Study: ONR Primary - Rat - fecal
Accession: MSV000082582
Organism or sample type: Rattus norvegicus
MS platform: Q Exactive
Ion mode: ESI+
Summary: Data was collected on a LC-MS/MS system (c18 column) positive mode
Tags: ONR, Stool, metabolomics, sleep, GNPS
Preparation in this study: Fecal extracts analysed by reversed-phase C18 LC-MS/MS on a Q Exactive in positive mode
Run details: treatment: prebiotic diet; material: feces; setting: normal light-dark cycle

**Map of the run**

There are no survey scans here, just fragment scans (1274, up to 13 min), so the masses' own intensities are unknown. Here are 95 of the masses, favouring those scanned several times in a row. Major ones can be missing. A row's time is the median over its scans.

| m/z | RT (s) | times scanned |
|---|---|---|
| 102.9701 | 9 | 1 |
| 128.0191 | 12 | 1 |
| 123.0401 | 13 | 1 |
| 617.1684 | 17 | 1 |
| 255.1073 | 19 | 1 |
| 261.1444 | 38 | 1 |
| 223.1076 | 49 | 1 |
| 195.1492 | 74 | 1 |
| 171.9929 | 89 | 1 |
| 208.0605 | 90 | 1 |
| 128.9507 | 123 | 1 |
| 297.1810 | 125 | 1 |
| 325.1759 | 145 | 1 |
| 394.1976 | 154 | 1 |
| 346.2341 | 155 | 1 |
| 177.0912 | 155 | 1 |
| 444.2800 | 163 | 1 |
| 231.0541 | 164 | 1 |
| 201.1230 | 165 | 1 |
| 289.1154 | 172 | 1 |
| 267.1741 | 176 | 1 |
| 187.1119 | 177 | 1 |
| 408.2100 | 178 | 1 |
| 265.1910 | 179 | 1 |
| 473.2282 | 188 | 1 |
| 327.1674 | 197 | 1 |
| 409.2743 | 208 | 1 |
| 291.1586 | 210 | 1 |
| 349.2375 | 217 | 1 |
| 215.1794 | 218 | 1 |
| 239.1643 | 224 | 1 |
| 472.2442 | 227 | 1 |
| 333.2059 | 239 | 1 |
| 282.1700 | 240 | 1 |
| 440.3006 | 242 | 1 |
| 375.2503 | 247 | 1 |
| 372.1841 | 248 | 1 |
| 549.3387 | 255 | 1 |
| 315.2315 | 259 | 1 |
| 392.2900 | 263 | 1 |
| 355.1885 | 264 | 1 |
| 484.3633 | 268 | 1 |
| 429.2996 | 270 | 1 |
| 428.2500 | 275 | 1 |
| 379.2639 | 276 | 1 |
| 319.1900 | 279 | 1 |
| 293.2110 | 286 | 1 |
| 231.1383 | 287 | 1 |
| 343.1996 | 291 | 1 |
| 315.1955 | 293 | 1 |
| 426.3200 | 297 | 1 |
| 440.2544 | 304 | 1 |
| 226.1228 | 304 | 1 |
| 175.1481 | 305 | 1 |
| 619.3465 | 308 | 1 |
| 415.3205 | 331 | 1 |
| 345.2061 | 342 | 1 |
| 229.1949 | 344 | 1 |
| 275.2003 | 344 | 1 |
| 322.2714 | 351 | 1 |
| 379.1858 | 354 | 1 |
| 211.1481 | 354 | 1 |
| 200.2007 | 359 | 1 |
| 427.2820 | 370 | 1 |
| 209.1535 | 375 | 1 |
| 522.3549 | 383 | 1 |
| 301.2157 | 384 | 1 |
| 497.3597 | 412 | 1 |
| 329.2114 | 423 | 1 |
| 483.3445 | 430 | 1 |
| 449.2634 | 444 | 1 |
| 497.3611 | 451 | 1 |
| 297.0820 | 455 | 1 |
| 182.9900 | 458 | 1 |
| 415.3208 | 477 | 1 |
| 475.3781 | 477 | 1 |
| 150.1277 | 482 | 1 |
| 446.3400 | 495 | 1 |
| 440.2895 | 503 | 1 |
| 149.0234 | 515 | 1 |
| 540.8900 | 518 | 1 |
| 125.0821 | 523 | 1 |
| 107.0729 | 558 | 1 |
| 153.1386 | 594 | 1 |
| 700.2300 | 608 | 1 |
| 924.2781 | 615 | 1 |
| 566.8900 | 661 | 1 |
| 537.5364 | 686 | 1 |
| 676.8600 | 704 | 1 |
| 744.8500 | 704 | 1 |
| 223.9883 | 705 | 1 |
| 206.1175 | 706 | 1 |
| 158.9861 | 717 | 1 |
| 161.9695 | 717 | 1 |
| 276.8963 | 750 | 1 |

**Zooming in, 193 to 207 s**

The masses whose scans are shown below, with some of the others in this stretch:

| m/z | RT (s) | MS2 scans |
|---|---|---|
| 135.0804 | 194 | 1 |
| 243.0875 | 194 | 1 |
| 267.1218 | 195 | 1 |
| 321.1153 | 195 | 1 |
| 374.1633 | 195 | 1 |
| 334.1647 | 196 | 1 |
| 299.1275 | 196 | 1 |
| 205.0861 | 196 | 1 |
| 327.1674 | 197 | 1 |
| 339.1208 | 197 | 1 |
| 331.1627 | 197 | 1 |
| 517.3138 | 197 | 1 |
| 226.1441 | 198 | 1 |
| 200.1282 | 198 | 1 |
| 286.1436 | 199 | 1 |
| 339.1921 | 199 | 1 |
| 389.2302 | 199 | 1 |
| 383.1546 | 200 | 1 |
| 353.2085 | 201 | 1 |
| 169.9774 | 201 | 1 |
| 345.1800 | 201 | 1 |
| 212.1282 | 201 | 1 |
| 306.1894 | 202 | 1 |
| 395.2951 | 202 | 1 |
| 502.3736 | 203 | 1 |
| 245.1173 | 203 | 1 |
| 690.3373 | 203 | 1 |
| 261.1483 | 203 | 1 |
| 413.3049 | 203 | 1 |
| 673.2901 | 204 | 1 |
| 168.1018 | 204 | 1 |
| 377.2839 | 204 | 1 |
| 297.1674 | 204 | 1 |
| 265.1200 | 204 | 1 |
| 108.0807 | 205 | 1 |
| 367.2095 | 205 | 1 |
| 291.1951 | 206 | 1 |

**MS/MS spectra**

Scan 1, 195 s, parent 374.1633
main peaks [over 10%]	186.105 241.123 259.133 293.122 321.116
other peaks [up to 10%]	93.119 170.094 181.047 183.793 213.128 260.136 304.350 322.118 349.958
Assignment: Ion C17H28NO6S+, likely [M+NH4]+ of C17H24O6S; structure open.
Peak assignments:
- 186.105 = C13H14O+•
- 213.128 = C15H17O+
- 241.123 = C16H17O2+
- 259.133 = C16H19O3+
- 293.122 = C16H21O3S+
- 321.116 = C17H21O4S+ (2 H2O + NH3 lost)

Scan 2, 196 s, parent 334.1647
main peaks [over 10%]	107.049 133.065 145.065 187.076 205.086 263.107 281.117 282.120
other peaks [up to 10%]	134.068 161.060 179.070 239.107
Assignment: Ion C18H24NO5+, likely [M+NH4]+ of C18H20O5; structure open.
Peak assignments:
- 107.049 = C7H7O+
- 133.065 = C9H9O+
- 145.065 = C10H9O+
- 161.060 = C10H9O2+
- 179.070 = C10H11O3+
- 187.076 = C12H11O2+
- 205.086 = C12H13O3+
- 239.107 = C16H15O2+
- 263.107 = C18H15O2+
- 281.117 = C18H17O3+ (2 H2O + NH3 lost)

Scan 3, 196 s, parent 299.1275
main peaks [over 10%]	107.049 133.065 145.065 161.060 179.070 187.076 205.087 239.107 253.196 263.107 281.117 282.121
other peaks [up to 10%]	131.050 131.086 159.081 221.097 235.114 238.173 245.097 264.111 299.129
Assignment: Comes out with scan 2, and the two masses fit one molecule, C18H20O5, as [M+NH4]+ there and [M+H-H2O]+ here. From this scan alone: Neutral formula C18H18O4 ([M+H]+); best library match Enterolactone, SMILES O=C1OCC(Cc2cccc(O)c2)C1Cc1cccc(O)c1.
Peak assignments:
- 107.049 = C7H7O+
- 133.065 = C9H9O+
- 145.065 = C10H9O+
- 159.081 = C11H11O+
- 161.060 = C10H9O2+
- 179.070 = C10H11O3+
- 187.076 = C12H11O2+
- 205.087 = C12H13O3+ (C6H6O lost)
- 239.107 = C16H15O2+ (C2H4O2 lost)
- 263.107 = C18H15O2+ (2 H2O lost)
- 281.117 = C18H17O3+ (H2O lost)
- 299.129 = C18H19O4+ precursor

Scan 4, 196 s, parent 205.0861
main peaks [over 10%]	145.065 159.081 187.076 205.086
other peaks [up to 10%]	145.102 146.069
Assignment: Composition C12H13O3+; not identified further.
Peak assignments:
- 145.065 = C10H9O+ (C2H4O2 lost)
- 159.081 = C11H11O+ (CH2O2 lost)
- 187.076 = C12H11O2+ (H2O lost)
- 205.086 = C12H13O3+ precursor

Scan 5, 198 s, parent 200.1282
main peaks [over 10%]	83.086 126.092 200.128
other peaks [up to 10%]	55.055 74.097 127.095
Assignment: Composition C10H18NO3+; not identified further.
Peak assignments:
- 55.055 = C4H7+
- 74.097 = C4H12N+
- 83.086 = C6H11+
- 126.092 = C7H12NO+ (C3H6O2 lost)
- 200.128 = C10H18NO3+ precursor

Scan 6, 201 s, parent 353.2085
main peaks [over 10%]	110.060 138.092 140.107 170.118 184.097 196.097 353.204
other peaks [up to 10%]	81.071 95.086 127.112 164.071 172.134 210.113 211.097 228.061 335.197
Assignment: Fragments with one fitting formula: 170.118 C9H16NO2+, 140.107 C8H14NO+, 138.092 C8H12NO+, 110.060 C6H8NO+, 95.086 C7H11+.

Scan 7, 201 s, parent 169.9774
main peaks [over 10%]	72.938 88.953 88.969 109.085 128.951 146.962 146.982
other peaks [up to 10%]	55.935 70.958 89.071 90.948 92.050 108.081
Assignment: Reads as inorganic or metal-containing ion.

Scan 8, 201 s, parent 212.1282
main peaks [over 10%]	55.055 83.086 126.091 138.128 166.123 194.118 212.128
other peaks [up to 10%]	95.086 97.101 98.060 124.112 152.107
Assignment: Composition C11H18NO3+; not identified further.
Peak assignments:
- 55.055 = C4H7+
- 83.086 = C6H11+
- 97.101 = C7H13+
- 98.060 = C5H8NO+
- 124.112 = C8H14N+ (C3H4O3 lost)
- 126.091 = C7H12NO+ (C4H6O2 lost)
- 138.128 = C9H16N+ (C2H2O3 lost)
- 152.107 = C9H14NO+ (C2H4O2 lost)
- 166.123 = C10H16NO+ (CH2O2 lost)
- 194.118 = C11H16NO2+ (H2O lost)
- 212.128 = C11H18NO3+ precursor

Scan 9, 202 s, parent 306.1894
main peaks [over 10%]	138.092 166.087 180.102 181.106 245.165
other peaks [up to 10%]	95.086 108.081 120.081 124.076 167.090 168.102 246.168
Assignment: Tentative composition C17H25N2O3+. What was isolated is the M+1 isotope of that ion.

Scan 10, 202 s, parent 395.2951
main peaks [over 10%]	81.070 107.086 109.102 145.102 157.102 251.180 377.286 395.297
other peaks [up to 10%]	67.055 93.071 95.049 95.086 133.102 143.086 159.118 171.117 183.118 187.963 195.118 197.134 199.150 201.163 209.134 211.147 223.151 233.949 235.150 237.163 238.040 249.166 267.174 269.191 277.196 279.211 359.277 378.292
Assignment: Composition C27H39O2+; not identified further.
Peak assignments:
- 67.055 = C5H7+
- 81.070 = C6H9+
- 93.071 = C7H9+
- 95.049 = C6H7O+
- 95.086 = C7H11+
- 107.086 = C8H11+
- 109.102 = C8H13+
- 143.086 = C11H11+
- 145.102 = C11H13+
- 157.102 = C12H13+
- 159.118 = C12H15+
- 171.117 = C13H15+
- 195.118 = C15H15+
- 201.163 = C15H21+
- 237.163 = C18H21+
- 251.180 = C19H23+
- 267.174 = C19H23O+
- 269.191 = C19H25O+
- 277.196 = C21H25+
- 279.211 = C21H27+
- 377.286 = C27H37O+ (H2O lost)
- 395.297 = C27H39O2+ precursor

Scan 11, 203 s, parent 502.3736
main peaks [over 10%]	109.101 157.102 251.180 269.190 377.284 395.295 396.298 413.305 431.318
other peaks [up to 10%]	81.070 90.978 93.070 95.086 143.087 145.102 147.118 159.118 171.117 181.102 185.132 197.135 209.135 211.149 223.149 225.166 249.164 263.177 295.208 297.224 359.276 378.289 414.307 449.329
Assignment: Ion C27H52NO7+, likely [M+NH4]+ of C27H48O7; structure open. Much of the strong signal is not assigned to this ion.

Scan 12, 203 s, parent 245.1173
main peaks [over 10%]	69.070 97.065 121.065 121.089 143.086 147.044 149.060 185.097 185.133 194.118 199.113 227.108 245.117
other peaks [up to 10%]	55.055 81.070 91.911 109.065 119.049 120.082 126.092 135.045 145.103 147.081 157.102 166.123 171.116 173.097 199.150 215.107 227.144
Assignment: Composition C15H17O3+; not identified further.
Peak assignments:
- 69.070 = C5H9+
- 81.070 = C6H9+
- 97.065 = C6H9O+
- 119.049 = C8H7O+
- 121.065 = C8H9O+
- 135.045 = C8H7O2+
- 143.086 = C11H11+
- 147.044 = C9H7O2+ (C6H10O lost)
- 147.081 = C10H11O+ (C5H6O2 lost)
- 149.060 = C9H9O2+ (C6H8O lost)
- 157.102 = C12H13+ (C3H4O3 lost)
- 171.116 = C13H15+ (C2H2O3 lost)
- 173.097 = C12H13O+ (C3H4O2 lost)
- 199.113 = C14H15O+ (CH2O2 lost)
- 215.107 = C14H15O2+ (CH2O lost)
- 245.117 = C15H17O3+ precursor

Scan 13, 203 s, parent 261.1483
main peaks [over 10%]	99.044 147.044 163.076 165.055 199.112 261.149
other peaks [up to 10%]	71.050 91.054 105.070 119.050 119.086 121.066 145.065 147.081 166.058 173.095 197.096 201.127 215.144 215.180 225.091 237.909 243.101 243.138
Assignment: Composition C16H21O3+; not identified further.
Peak assignments:
- 71.050 = C4H7O+
- 99.044 = C5H7O2+
- 105.070 = C8H9+
- 147.044 = C9H7O2+
- 163.076 = C10H11O2+ (C6H10O lost)
- 165.055 = C9H9O3+ (C7H12 lost)
- 197.096 = C14H13O+
- 199.112 = C14H15O+ (C2H6O2 lost)
- 215.144 = C15H19O+ (CH2O2 lost)
- 243.138 = C16H19O2+ (H2O lost)
- 261.149 = C16H21O3+ precursor

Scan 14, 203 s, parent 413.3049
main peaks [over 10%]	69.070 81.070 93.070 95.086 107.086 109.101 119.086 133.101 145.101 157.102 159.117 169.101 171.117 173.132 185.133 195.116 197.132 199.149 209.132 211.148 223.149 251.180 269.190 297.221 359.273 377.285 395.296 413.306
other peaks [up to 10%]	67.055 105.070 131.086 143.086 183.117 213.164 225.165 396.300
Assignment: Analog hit: 5beta-Bufol | CC(CCCC(C)(O)CO)C1CCC2C3C(O)CC4CC(O)CCC4(C)C3CC(O)C12C | [M+H-2H2O]+ | delta -4.0313 | -H4. That gives C27H41O3+. The scaffold is a hypothesis.
Peak assignments:
- 95.086 = C7H11+
- 105.070 = C8H9+
- 107.086 = C8H11+
- 109.101 = C8H13+
- 119.086 = C9H11+
- 131.086 = C10H11+
- 133.101 = C10H13+
- 143.086 = C11H11+
- 145.101 = C11H13+
- 157.102 = C12H13+
- 159.117 = C12H15+
- 169.101 = C13H13+
- 171.117 = C13H15+
- 173.132 = C13H17+
- 183.117 = C14H15+
- 185.133 = C14H17+
- 195.116 = C15H15+
- 197.132 = C15H17+
- 199.149 = C15H19+
- 209.132 = C16H17+
- 211.148 = C16H19+
- 213.164 = C16H21+
- 223.149 = C17H19+
- 251.180 = C19H23+
- 269.190 = C19H25O+
- 359.273 = C27H35+ (3 H2O lost)
- 377.285 = C27H37O+ (2 H2O lost)
- 395.296 = C27H39O2+ (H2O lost)
- 413.306 = C27H41O3+ precursor

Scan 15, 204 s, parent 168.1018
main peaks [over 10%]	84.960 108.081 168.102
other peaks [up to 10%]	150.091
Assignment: Ion C9H14NO2+, likely [M+H]+ of C9H13NO2; structure open.
Peak assignments:
- 108.081 = C7H10N+ (C2H4O2 lost)
- 150.091 = C9H12NO+ (H2O lost)
- 168.102 = C9H14NO2+ precursor

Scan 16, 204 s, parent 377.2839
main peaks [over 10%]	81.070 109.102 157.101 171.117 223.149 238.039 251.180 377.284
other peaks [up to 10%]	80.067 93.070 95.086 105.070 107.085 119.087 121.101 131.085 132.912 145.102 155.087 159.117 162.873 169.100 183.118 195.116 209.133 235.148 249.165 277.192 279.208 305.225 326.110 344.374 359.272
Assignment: Composition C27H37O+; not identified further.
Peak assignments:
- 81.070 = C6H9+
- 93.070 = C7H9+
- 95.086 = C7H11+
- 105.070 = C8H9+
- 107.085 = C8H11+
- 109.102 = C8H13+
- 119.087 = C9H11+
- 121.101 = C9H13+
- 131.085 = C10H11+
- 145.102 = C11H13+
- 157.101 = C12H13+
- 159.117 = C12H15+
- 171.117 = C13H15+
- 183.118 = C14H15+
- 195.116 = C15H15+
- 209.133 = C16H17+
- 223.149 = C17H19+
- 235.148 = C18H19+
- 249.165 = C19H21+
- 251.180 = C19H23+
- 377.284 = C27H37O+ precursor

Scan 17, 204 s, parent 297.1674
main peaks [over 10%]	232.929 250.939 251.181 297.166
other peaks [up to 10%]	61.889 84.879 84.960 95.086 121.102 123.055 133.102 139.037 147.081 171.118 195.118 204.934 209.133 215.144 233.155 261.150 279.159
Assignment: Reads as inorganic or metal-containing ion. A better scan would help confirm this.

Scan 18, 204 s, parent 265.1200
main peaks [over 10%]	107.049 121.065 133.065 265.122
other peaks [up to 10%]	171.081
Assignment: Tentative composition C18H17O2+.
Peak assignments:
- 107.049 = C7H7O+
- 121.065 = C8H9O+
- 133.065 = C9H9O+
- 171.081 = C12H11O+ (C6H6O lost)
- 265.122 = C18H17O2+ precursor

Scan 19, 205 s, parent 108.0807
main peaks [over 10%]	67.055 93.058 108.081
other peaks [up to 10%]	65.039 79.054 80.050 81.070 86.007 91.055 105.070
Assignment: Composition C7H10N+; not identified further.
Peak assignments:
- 65.039 = C5H5+ (C2H5N lost)
- 67.055 = C5H7+ (C2H3N lost)
- 79.054 = C6H7+ (CH3N lost)
- 80.050 = C5H6N+ (C2H4 lost)
- 81.070 = C6H9+ (HCN lost)
- 91.055 = C7H7+ (NH3 lost)
- 93.058 = C6H7N+•
- 108.081 = C7H10N+ precursor

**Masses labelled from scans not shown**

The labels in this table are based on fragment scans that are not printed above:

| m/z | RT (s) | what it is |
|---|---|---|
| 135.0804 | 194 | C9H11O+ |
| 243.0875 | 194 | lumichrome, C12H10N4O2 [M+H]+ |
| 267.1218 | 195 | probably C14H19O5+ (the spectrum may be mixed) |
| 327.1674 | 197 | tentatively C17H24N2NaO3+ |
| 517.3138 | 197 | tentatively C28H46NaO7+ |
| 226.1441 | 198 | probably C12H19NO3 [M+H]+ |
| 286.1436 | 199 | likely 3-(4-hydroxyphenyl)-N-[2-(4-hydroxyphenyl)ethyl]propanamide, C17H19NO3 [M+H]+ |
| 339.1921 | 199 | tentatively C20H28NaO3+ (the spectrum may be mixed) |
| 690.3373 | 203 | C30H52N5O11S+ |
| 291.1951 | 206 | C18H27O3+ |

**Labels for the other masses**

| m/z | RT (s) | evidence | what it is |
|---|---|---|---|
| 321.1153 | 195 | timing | probably [M+H-2H2O]+ of the molecule that gives 374.1633 (C17H24O6S) |
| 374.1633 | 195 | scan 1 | probably C17H24O6S [M+NH4]+ |
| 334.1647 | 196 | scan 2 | probably C18H20O5 [M+NH4]+ |
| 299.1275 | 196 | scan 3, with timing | putatively Enterolactone, C18H18O4 [M+H]+, though it may just be [M+H-H2O]+ of the molecule that gives 334.1647 (C18H20O5) |
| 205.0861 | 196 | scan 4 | C12H13O3+ |
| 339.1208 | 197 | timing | probably [M+Na]+ of the molecule that gives 334.1647 (C18H20O5) |
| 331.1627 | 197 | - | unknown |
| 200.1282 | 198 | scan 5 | C10H18NO3+ |
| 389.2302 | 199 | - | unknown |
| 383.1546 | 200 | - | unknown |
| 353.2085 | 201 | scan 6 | unknown |
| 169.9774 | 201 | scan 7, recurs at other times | probably an inorganic or metal-containing ion (perhaps background, or a peak's tail) |
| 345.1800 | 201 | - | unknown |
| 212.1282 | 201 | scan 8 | C11H18NO3+ |
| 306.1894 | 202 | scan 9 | perhaps an isotope peak of C17H25N2O3+ |
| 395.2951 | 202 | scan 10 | C27H39O2+ |
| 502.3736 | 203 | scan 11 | probably C27H48O7 [M+NH4]+ (the spectrum may be mixed) |
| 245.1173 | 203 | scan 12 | C15H17O3+ |
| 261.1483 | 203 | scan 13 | C16H21O3+ |
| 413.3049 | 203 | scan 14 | C27H41O3+ |
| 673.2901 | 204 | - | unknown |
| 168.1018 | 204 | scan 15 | probably C9H13NO2 [M+H]+ |
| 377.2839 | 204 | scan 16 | C27H37O+ |
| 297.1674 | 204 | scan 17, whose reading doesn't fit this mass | unknown |
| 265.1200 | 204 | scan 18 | tentatively C18H17O2+ |
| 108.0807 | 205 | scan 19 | C7H10N+ |
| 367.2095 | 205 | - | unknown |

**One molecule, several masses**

- At 195 s, 2 masses probably come from one molecule, C17H24O6S: 374.1633 [M+NH4]+ and 321.1153 [M+H-2H2O]+.
- At 196 s, 2 masses probably come from one molecule, C18H20O5: 334.1647 [M+NH4]+ and 339.1208 [M+Na]+.